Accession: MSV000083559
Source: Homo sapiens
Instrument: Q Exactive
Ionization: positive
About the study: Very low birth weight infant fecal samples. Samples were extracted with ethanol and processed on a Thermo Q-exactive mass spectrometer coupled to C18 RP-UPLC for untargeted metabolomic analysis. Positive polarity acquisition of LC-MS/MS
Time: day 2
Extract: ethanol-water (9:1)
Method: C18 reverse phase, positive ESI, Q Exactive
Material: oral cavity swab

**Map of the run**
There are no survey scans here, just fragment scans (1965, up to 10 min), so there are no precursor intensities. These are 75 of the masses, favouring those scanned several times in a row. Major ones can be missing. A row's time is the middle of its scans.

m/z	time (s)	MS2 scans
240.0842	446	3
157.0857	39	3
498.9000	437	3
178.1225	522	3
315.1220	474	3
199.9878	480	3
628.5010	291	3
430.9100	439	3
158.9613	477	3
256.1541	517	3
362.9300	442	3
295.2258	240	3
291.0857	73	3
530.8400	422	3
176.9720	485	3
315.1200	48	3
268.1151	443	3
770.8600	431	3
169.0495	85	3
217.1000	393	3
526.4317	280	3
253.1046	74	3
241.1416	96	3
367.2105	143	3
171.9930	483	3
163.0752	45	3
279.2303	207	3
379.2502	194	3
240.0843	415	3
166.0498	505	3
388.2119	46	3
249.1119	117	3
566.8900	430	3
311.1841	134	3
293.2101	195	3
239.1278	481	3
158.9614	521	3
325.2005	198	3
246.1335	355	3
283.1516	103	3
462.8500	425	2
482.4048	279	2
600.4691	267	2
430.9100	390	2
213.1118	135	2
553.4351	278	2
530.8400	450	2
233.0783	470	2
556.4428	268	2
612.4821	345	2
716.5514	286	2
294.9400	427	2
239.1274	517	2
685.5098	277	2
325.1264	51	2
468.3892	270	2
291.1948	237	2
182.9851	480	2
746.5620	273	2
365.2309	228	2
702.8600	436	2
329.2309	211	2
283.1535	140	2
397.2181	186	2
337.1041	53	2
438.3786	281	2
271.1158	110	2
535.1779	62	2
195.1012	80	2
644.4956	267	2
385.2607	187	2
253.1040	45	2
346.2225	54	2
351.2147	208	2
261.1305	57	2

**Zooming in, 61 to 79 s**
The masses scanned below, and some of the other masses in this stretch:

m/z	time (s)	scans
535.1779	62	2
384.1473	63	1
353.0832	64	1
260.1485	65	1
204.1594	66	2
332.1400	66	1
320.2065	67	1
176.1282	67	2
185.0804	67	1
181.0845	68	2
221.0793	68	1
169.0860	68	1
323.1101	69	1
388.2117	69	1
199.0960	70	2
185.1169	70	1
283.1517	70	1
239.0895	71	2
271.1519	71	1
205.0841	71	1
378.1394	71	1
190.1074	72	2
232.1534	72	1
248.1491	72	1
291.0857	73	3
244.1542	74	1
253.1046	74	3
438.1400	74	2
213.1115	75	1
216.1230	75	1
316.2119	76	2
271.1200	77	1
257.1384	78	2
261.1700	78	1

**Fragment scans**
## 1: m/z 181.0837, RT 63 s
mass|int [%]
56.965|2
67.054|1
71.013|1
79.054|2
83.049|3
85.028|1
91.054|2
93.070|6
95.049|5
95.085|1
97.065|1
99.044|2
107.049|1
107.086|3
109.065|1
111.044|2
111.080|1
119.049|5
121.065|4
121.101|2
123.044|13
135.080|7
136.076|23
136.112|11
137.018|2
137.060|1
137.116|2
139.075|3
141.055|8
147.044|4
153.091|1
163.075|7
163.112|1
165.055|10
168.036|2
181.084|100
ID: Ion formula probably C8H14NaO3+. This scan alone may not settle the call.

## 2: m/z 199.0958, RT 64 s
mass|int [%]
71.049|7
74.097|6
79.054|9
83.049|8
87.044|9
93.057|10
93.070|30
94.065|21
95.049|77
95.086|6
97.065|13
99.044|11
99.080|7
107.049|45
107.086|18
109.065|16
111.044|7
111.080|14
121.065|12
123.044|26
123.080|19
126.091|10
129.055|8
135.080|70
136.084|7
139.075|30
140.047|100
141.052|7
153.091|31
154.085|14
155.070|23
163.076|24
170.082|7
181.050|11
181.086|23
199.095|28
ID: Composition C10H15O4+; not identified further. This scan alone may not settle the call. Confidence 0.98.
Annotated peaks:
71.049 C4H7O+ (loss of C6H8O3)
79.054 C6H7+ (loss of C4H8O4)
83.049 C5H7O+ (loss of C5H8O3)
87.044 C4H7O2+ (loss of C6H8O2)
93.070 C7H9+ (loss of C3H6O4)
95.049 C6H7O+ (loss of C4H8O3)
95.086 C7H11+ (loss of C3H4O4)
97.065 C6H9O+ (loss of C4H6O3)
99.044 C5H7O2+ (loss of C5H8O2)
99.080 C6H11O+ (loss of C4H4O3)
107.049 C7H7O+ (loss of C3H8O3)
107.086 C8H11+ (loss of C2H4O4)
109.065 C7H9O+ (loss of C3H6O3)
111.044 C6H7O2+ (loss of C4H8O2)
111.080 C7H11O+ (loss of C3H4O3)
121.065 C8H9O+ (loss of C2H6O3)
123.044 C7H7O2+ (loss of C3H8O2)
129.055 C6H9O3+ (loss of C4H6O)
139.075 C8H11O2+ (loss of C2H4O2)
140.047 C7H8O3+•
153.091 C9H13O2+ (loss of CH2O2)
155.070 C8H11O3+ (loss of C2H4O)
163.076 C10H11O2+ (loss of 2 H2O)
181.086 C10H13O3+ (loss of H2O)
199.095 C10H15O4+ precursor

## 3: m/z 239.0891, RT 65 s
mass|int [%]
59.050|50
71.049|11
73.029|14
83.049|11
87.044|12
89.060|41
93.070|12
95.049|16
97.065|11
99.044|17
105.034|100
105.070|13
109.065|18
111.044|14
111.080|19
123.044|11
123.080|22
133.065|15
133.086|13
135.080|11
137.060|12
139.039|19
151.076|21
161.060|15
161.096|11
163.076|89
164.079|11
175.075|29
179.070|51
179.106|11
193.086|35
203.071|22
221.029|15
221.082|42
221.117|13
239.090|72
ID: Ion formula probably C12H15O5+. This scan alone may not settle the call. Confidence 0.75.
Annotated peaks:
59.050 C3H7O+ (loss of C9H8O4)
71.049 C4H7O+ (loss of C8H8O4)
73.029 C3H5O2+ (loss of C9H10O3)
83.049 C5H7O+ (loss of C7H8O4)
87.044 C4H7O2+ (loss of C8H8O3)
89.060 C4H9O2+ (loss of C8H6O3)
93.070 C7H9+ (loss of C5H6O5)
95.049 C6H7O+ (loss of C6H8O4)
97.065 C6H9O+ (loss of C6H6O4)
99.044 C5H7O2+ (loss of C7H8O3)
105.034 C7H5O+ (loss of C5H10O4)
105.070 C8H9+ (loss of C4H6O5)
109.065 C7H9O+ (loss of C5H6O4)
111.044 C6H7O2+ (loss of C6H8O3)
111.080 C7H11O+ (loss of C5H4O4)
123.044 C7H7O2+ (loss of C5H8O3)
133.065 C9H9O+ (loss of C3H6O4)
137.060 C8H9O2+ (loss of C4H6O3)
139.039 C7H7O3+ (loss of C5H8O2)
151.076 C9H11O2+ (loss of C3H4O3)
161.060 C10H9O2+ (loss of C2H6O3)
161.096 C11H13O+ (loss of CH2O4)
163.076 C10H11O2+ (loss of C2H4O3)
175.075 C11H11O2+ (loss of CH2O2 + H2O)
179.070 C10H11O3+ (loss of C2H4O2)
193.086 C11H13O3+ (loss of CH2O2)
203.071 C12H11O3+ (loss of 2 H2O)
221.082 C12H13O4+ (loss of H2O)
239.090 C12H15O5+ precursor

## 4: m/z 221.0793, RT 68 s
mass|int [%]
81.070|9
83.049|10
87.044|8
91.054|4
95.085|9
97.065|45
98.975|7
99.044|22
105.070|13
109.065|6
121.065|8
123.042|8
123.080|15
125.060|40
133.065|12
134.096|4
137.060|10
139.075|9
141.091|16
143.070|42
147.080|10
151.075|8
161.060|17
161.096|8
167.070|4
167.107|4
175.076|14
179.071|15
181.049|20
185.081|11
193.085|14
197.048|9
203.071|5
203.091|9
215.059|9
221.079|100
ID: Ion formula probably C10H14NaO4+. Confidence 0.61.
Annotated peaks:
81.070 C6H9+ (loss of C4H5NaO4)
83.049 C5H7O+ (loss of C5H7NaO3)
87.044 C4H7O2+ (loss of C6H7NaO2)
91.054 C7H7+ (loss of C3H7NaO4)
95.085 C7H11+ (loss of C3H3NaO4)
97.065 C6H9O+ (loss of C4H5NaO3)
99.044 C5H7O2+ (loss of C5H7NaO2)
105.070 C8H9+ (loss of C2H5NaO4)
109.065 C7H9O+ (loss of C3H5NaO3)
121.065 C8H9O+ (loss of C2H5NaO3)
123.042 C5H8NaO2+ (loss of C5H6O2)
125.060 C7H9O2+ (loss of C3H5NaO2)
133.065 C9H9O+
137.060 C8H9O2+ (loss of C2H5NaO2)
139.075 C8H11O2+ (loss of C2H3NaO2)
141.091 C8H13O2+ (loss of C2HNaO2)
143.070 C7H11O3+ (loss of C3H3NaO)
147.080 C10H11O+
151.075 C9H11O2+ (loss of CH3NaO2)
161.060 C10H9O2+
167.070 C9H11O3+ (loss of CH3NaO)
179.071 C10H11O3+
185.081 C9H13O4+ (loss of CHNa)
221.079 C10H14NaO4+ precursor

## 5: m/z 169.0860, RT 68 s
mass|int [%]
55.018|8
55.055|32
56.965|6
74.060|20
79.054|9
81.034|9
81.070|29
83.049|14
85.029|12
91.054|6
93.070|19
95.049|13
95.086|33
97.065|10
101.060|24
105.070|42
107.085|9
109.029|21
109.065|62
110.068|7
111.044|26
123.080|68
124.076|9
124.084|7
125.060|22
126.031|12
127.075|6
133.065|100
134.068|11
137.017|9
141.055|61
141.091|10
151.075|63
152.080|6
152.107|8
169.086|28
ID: Composition C9H13O3+; not identified further. Confidence 1.00.
Annotated peaks:
55.018 C3H3O+ (loss of C6H10O2)
55.055 C4H7+ (loss of C5H6O3)
79.054 C6H7+ (loss of C3H6O3)
81.034 C5H5O+ (loss of C4H8O2)
81.070 C6H9+ (loss of C3H4O3)
83.049 C5H7O+ (loss of C4H6O2)
85.029 C4H5O2+ (loss of C5H8O)
91.054 C7H7+ (loss of C2H6O3)
93.070 C7H9+ (loss of C2H4O3)
95.049 C6H7O+ (loss of C3H6O2)
95.086 C7H11+ (loss of C2H2O3)
97.065 C6H9O+ (loss of C3H4O2)
101.060 C5H9O2+ (loss of C4H4O)
105.070 C8H9+ (loss of CH2O2 + H2O)
107.085 C8H11+ (loss of CH2O3)
109.029 C6H5O2+ (loss of C3H8O)
109.065 C7H9O+ (loss of C2H4O2)
111.044 C6H7O2+ (loss of C3H6O)
125.060 C7H9O2+ (loss of C2H4O)
126.031 C6H6O3+•
127.075 C7H11O2+ (loss of C2H2O)
133.065 C9H9O+ (loss of 2 H2O)
141.055 C7H9O3+ (loss of C2H4)
141.091 C8H13O2+ (loss of CO)
151.075 C9H11O2+ (loss of H2O)
169.086 C9H13O3+ precursor

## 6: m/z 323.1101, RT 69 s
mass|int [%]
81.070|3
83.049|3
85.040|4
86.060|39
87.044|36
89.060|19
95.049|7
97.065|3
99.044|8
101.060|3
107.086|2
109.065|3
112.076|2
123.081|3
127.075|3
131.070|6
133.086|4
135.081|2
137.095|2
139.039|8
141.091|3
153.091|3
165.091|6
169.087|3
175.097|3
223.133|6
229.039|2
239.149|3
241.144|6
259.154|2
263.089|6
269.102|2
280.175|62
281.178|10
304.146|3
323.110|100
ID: Ion formula probably C16H19O7+. This spectrum alone may not be enough to confirm it.

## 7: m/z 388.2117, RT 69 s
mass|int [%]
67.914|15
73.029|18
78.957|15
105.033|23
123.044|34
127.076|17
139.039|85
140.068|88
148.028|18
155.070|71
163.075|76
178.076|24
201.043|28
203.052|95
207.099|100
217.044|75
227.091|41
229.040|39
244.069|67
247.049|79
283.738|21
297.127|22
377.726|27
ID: Ion formula probably C22H30NO5+. This scan alone may not settle the call.

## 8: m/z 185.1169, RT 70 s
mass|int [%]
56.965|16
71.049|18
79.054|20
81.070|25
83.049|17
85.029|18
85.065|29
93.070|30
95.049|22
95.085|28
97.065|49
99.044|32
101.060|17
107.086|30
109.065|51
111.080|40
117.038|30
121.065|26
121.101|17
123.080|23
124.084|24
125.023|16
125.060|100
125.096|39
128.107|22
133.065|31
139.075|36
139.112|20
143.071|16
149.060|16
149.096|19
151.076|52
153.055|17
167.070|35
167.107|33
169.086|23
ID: Ion C10H17O3+, likely [M+H]+ of C10H16O3; structure open. Confidence 0.92.
Annotated peaks:
71.049 C4H7O+ (loss of C6H10O2)
79.054 C6H7+ (loss of C4H10O3)
81.070 C6H9+ (loss of C4H8O3)
83.049 C5H7O+ (loss of C5H10O2)
85.029 C4H5O2+ (loss of C6H12O)
85.065 C5H9O+ (loss of C5H8O2)
93.070 C7H9+ (loss of C3H8O3)
95.049 C6H7O+ (loss of C4H10O2)
95.085 C7H11+ (loss of C3H6O3)
97.065 C6H9O+ (loss of C4H8O2)
99.044 C5H7O2+ (loss of C5H10O)
101.060 C5H9O2+ (loss of C5H8O)
107.086 C8H11+ (loss of C2H6O3)
109.065 C7H9O+ (loss of C3H8O2)
111.080 C7H11O+ (loss of C3H6O2)
121.065 C8H9O+
125.060 C7H9O2+ (loss of C3H8O)
133.065 C9H9O+
139.075 C8H11O2+ (loss of C2H6O)
139.112 C9H15O+ (loss of CH2O2)
143.071 C7H11O3+ (loss of C3H6)
151.076 C9H11O2+
167.107 C10H15O2+ (loss of H2O)
169.086 C9H13O3+ (loss of CH4)

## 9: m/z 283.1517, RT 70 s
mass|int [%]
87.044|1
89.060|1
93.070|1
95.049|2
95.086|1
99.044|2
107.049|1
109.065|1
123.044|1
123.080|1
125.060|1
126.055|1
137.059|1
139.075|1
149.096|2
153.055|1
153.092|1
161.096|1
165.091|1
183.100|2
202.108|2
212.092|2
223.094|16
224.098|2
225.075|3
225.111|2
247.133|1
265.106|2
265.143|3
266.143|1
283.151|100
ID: Ion C13H24NaO5+, likely [M+Na]+ of C13H24O5; structure open. Confidence 0.77.
Annotated peaks:
87.044 C4H7O2+ (loss of C9H17NaO3)
89.060 C4H9O2+ (loss of C9H15NaO3)
93.070 C7H9+
95.049 C6H7O+
95.086 C7H11+ (loss of C6H13NaO5)
99.044 C5H7O2+ (loss of C8H17NaO3)
107.049 C7H7O+
125.060 C7H9O2+
137.059 C8H9O2+
183.100 C8H16NaO3+ (loss of C5H8O2)
223.094 C10H16NaO4+ (loss of C3H8O)
265.143 C13H22NaO4+ (loss of H2O)
283.151 C13H24NaO5+ precursor

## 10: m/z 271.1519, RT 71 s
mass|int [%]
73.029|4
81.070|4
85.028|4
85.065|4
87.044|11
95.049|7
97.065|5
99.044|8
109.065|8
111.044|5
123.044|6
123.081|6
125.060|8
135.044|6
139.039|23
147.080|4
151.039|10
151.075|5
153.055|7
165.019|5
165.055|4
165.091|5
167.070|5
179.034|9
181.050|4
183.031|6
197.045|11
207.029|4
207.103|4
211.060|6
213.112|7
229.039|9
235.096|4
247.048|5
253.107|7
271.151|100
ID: Ion formula probably C12H24NaO5+.

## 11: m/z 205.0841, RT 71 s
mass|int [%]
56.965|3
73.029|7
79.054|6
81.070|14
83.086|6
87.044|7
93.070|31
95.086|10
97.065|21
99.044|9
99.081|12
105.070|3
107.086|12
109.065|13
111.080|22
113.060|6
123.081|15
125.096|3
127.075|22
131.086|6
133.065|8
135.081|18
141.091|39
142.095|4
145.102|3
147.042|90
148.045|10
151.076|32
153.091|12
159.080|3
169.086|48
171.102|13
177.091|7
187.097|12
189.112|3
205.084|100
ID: Ion formula probably C10H14NaO3+. This scan alone may not settle the call. Confidence 0.86.
Annotated peaks:
73.029 C3H5O2+ (loss of C7H9NaO)
79.054 C6H7+ (loss of C4H7NaO3)
81.070 C6H9+ (loss of C4H5NaO3)
83.086 C6H11+ (loss of C4H3NaO3)
87.044 C4H7O2+ (loss of C6H7NaO)
93.070 C7H9+ (loss of C3H5NaO3)
95.086 C7H11+ (loss of C3H3NaO3)
97.065 C6H9O+ (loss of C4H5NaO2)
99.044 C5H7O2+ (loss of C5H7NaO)
99.081 C6H11O+ (loss of C4H3NaO2)
107.086 C8H11+ (loss of C2H3NaO3)
109.065 C7H9O+ (loss of C3H5NaO2)
111.080 C7H11O+ (loss of C3H3NaO2)
113.060 C6H9O2+ (loss of C4H5NaO)
127.075 C7H11O2+ (loss of C3H3NaO)
131.086 C10H11+
133.065 C9H9O+
141.091 C8H13O2+ (loss of C2HNaO)
147.042 C7H8NaO2+ (loss of C3H6O)
151.076 C9H11O2+ (loss of CH3NaO)
153.091 C9H13O2+ (loss of CHNaO)
169.086 C9H13O3+ (loss of CHNa)
205.084 C10H14NaO3+ precursor

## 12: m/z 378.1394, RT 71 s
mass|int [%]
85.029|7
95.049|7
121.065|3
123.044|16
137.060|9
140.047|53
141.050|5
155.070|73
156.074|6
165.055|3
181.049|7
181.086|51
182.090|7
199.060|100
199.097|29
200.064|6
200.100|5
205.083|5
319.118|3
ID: Glucosyringic acid, COc1cc(C(=O)O)cc(OC)c1OC1OC(CO)C(O)C(O)C1O or a close isomer (C15H20O10, [M+NH4]+). Confidence 0.94.
Annotated peaks:
85.029 C4H5O2+
95.049 C6H7O+
123.044 C7H7O2+
137.060 C8H9O2+
140.047 C7H8O3+•
155.070 C8H11O3+
181.049 C9H9O4+ (loss of C6H15NO6)
181.086 C10H13O3+ (loss of C5H11NO7)
199.060 C9H11O5+ (loss of C6H13NO5)
199.097 C10H15O4+ (loss of C5H9NO6)
Possible structures for C15H20O10 [M+NH4]+ (probability):
Glucosyringic acid, COc1cc(C(=O)O)cc(OC)c1OC1OC(CO)C(O)C(O)C1O 0.35
Benzoic acid + 1O, 2MeO, O-Hex, COc1cc(C(=O)OC2OC(CO)C(O)C(O)C2O)cc(OC)c1O 0.18
other 0.47

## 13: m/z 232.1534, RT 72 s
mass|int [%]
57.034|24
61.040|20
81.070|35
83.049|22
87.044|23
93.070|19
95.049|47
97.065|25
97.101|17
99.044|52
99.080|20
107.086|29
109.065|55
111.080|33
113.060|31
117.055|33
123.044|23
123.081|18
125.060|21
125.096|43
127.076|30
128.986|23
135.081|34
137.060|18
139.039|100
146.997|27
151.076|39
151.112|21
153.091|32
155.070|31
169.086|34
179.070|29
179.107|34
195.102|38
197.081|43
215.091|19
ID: Ion C11H22NO4+, likely [M+NH4]+ of C11H18O4; structure open. Confidence 0.83.
Annotated peaks:
57.034 C3H5O+ (loss of C8H17NO3)
81.070 C6H9+ (loss of C5H13NO4)
83.049 C5H7O+ (loss of C6H15NO3)
87.044 C4H7O2+ (loss of C7H15NO2)
93.070 C7H9+
95.049 C6H7O+
97.065 C6H9O+ (loss of C5H13NO3)
97.101 C7H13+ (loss of C4H9NO4)
99.044 C5H7O2+ (loss of C6H15NO2)
99.080 C6H11O+ (loss of C5H11NO3)
107.086 C8H11+
109.065 C7H9O+
111.080 C7H11O+ (loss of C4H11NO3)
113.060 C6H9O2+ (loss of C5H13NO2)
117.055 C5H9O3+ (loss of C6H13NO)
123.044 C7H7O2+
125.060 C7H9O2+
127.076 C7H11O2+ (loss of C4H11NO2)
137.060 C8H9O2+
151.076 C9H11O2+
151.112 C10H15O+
153.091 C9H13O2+
155.070 C8H11O3+
169.086 C9H13O3+
179.107 C11H15O2+ (loss of 2 H2O + NH3)

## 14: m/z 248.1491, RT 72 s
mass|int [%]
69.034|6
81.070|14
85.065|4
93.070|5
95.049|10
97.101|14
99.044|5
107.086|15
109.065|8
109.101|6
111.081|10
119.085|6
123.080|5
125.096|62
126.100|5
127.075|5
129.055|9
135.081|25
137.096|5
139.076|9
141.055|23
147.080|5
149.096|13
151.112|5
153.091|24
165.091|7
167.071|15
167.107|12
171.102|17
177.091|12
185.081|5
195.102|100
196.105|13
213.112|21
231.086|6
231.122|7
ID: Ion C11H22NO5+, likely [M+NH4]+ of C11H18O5; structure open. Confidence 0.98.
Annotated peaks:
69.034 C4H5O+ (loss of C7H17NO4)
81.070 C6H9+ (loss of C5H13NO5)
85.065 C5H9O+ (loss of C6H13NO4)
93.070 C7H9+
95.049 C6H7O+
97.101 C7H13+ (loss of C4H9NO5)
99.044 C5H7O2+ (loss of C6H15NO3)
107.086 C8H11+
109.065 C7H9O+
109.101 C8H13+ (loss of C3H9NO5)
111.081 C7H11O+ (loss of C4H11NO4)
119.085 C9H11+
127.075 C7H11O2+ (loss of C4H11NO3)
129.055 C6H9O3+ (loss of C5H13NO2)
137.096 C9H13O+
139.076 C8H11O2+
147.080 C10H11O+
151.112 C10H15O+
153.091 C9H13O2+
165.091 C10H13O2+
167.071 C9H11O3+
167.107 C10H15O2+
171.102 C9H15O3+ (loss of C2H7NO2)
177.091 C11H13O2+
185.081 C9H13O4+
195.102 C11H15O3+ (loss of 2 H2O + NH3)
213.112 C11H17O4+ (loss of H2O + NH3)
231.122 C11H19O5+ (loss of NH3)

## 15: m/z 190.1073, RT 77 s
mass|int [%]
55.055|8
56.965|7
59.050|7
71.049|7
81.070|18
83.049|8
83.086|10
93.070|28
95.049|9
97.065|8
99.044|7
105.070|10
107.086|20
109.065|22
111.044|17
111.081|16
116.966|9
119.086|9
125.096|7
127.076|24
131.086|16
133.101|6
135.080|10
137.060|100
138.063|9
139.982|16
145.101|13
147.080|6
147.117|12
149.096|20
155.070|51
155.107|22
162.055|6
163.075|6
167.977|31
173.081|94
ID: Ion C8H16NO4+, likely [M+NH4]+ of C8H12O4; structure open. Confidence 0.89.
Annotated peaks:
55.055 C4H7+ (loss of C4H9NO4)
59.050 C3H7O+ (loss of C5H9NO3)
71.049 C4H7O+ (loss of C4H9NO3)
81.070 C6H9+ (loss of C2H7NO4)
83.049 C5H7O+ (loss of C3H9NO3)
83.086 C6H11+ (loss of C2H5NO4)
93.070 C7H9+
95.049 C6H7O+
97.065 C6H9O+ (loss of C2H7NO3)
99.044 C5H7O2+ (loss of C3H9NO2)
109.065 C7H9O+
111.044 C6H7O2+
111.081 C7H11O+ (loss of CH5NO3)
127.076 C7H11O2+ (loss of CH5NO2)
137.060 C8H9O2+ (loss of 2 H2O + NH3)
155.070 C8H11O3+ (loss of H2O + NH3)
173.081 C8H13O4+ (loss of NH3)

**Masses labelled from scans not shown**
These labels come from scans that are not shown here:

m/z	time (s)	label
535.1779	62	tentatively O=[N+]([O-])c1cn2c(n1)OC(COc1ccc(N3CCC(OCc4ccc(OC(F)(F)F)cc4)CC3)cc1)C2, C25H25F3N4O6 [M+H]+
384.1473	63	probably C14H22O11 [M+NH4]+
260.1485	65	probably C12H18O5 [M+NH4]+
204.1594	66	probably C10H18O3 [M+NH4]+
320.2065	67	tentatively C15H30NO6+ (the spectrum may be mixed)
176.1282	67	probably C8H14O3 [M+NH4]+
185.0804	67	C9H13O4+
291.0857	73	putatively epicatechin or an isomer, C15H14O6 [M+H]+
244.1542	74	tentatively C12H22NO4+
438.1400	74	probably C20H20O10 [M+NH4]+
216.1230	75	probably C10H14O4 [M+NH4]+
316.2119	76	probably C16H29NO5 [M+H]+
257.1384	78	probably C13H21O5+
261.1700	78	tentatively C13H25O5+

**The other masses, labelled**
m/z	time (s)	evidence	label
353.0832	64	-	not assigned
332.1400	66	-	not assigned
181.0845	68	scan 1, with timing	probably [M+Na]+ of the molecule that gives 176.1282 (C8H14O3)
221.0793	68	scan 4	tentatively C10H14NaO4+
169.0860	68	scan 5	C9H13O3+
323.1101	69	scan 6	tentatively C16H19O7+
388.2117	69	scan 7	tentatively C22H30NO5+
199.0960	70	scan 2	probably C10H15O4+
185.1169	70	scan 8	probably C10H16O3 [M+H]+
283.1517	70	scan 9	probably C13H24O5 [M+Na]+
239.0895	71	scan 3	tentatively C12H15O5+
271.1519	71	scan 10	tentatively C12H24NaO5+
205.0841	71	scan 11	tentatively C10H14NaO3+
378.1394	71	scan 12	Glucosyringic acid or an isomer, C15H20O10 [M+NH4]+
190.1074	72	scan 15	probably C8H12O4 [M+NH4]+
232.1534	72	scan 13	probably C11H18O4 [M+NH4]+
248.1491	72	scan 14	probably C11H18O5 [M+NH4]+
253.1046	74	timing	probably [M+Na]+ of the molecule that gives 248.1491 (C11H18O5)
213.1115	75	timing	probably [M+H-H2O]+ of the molecule that gives 248.1491 (C11H18O5)
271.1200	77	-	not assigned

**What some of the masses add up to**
- At 67 s, 2 masses probably come from one molecule, C8H14O3: 176.1282 [M+NH4]+ and 181.0845 [M+Na]+.
- At 72 s, 3 masses probably come from one molecule, C11H18O5: 248.1491 [M+NH4]+, 253.1046 [M+Na]+ and 213.1115 [M+H-H2O]+.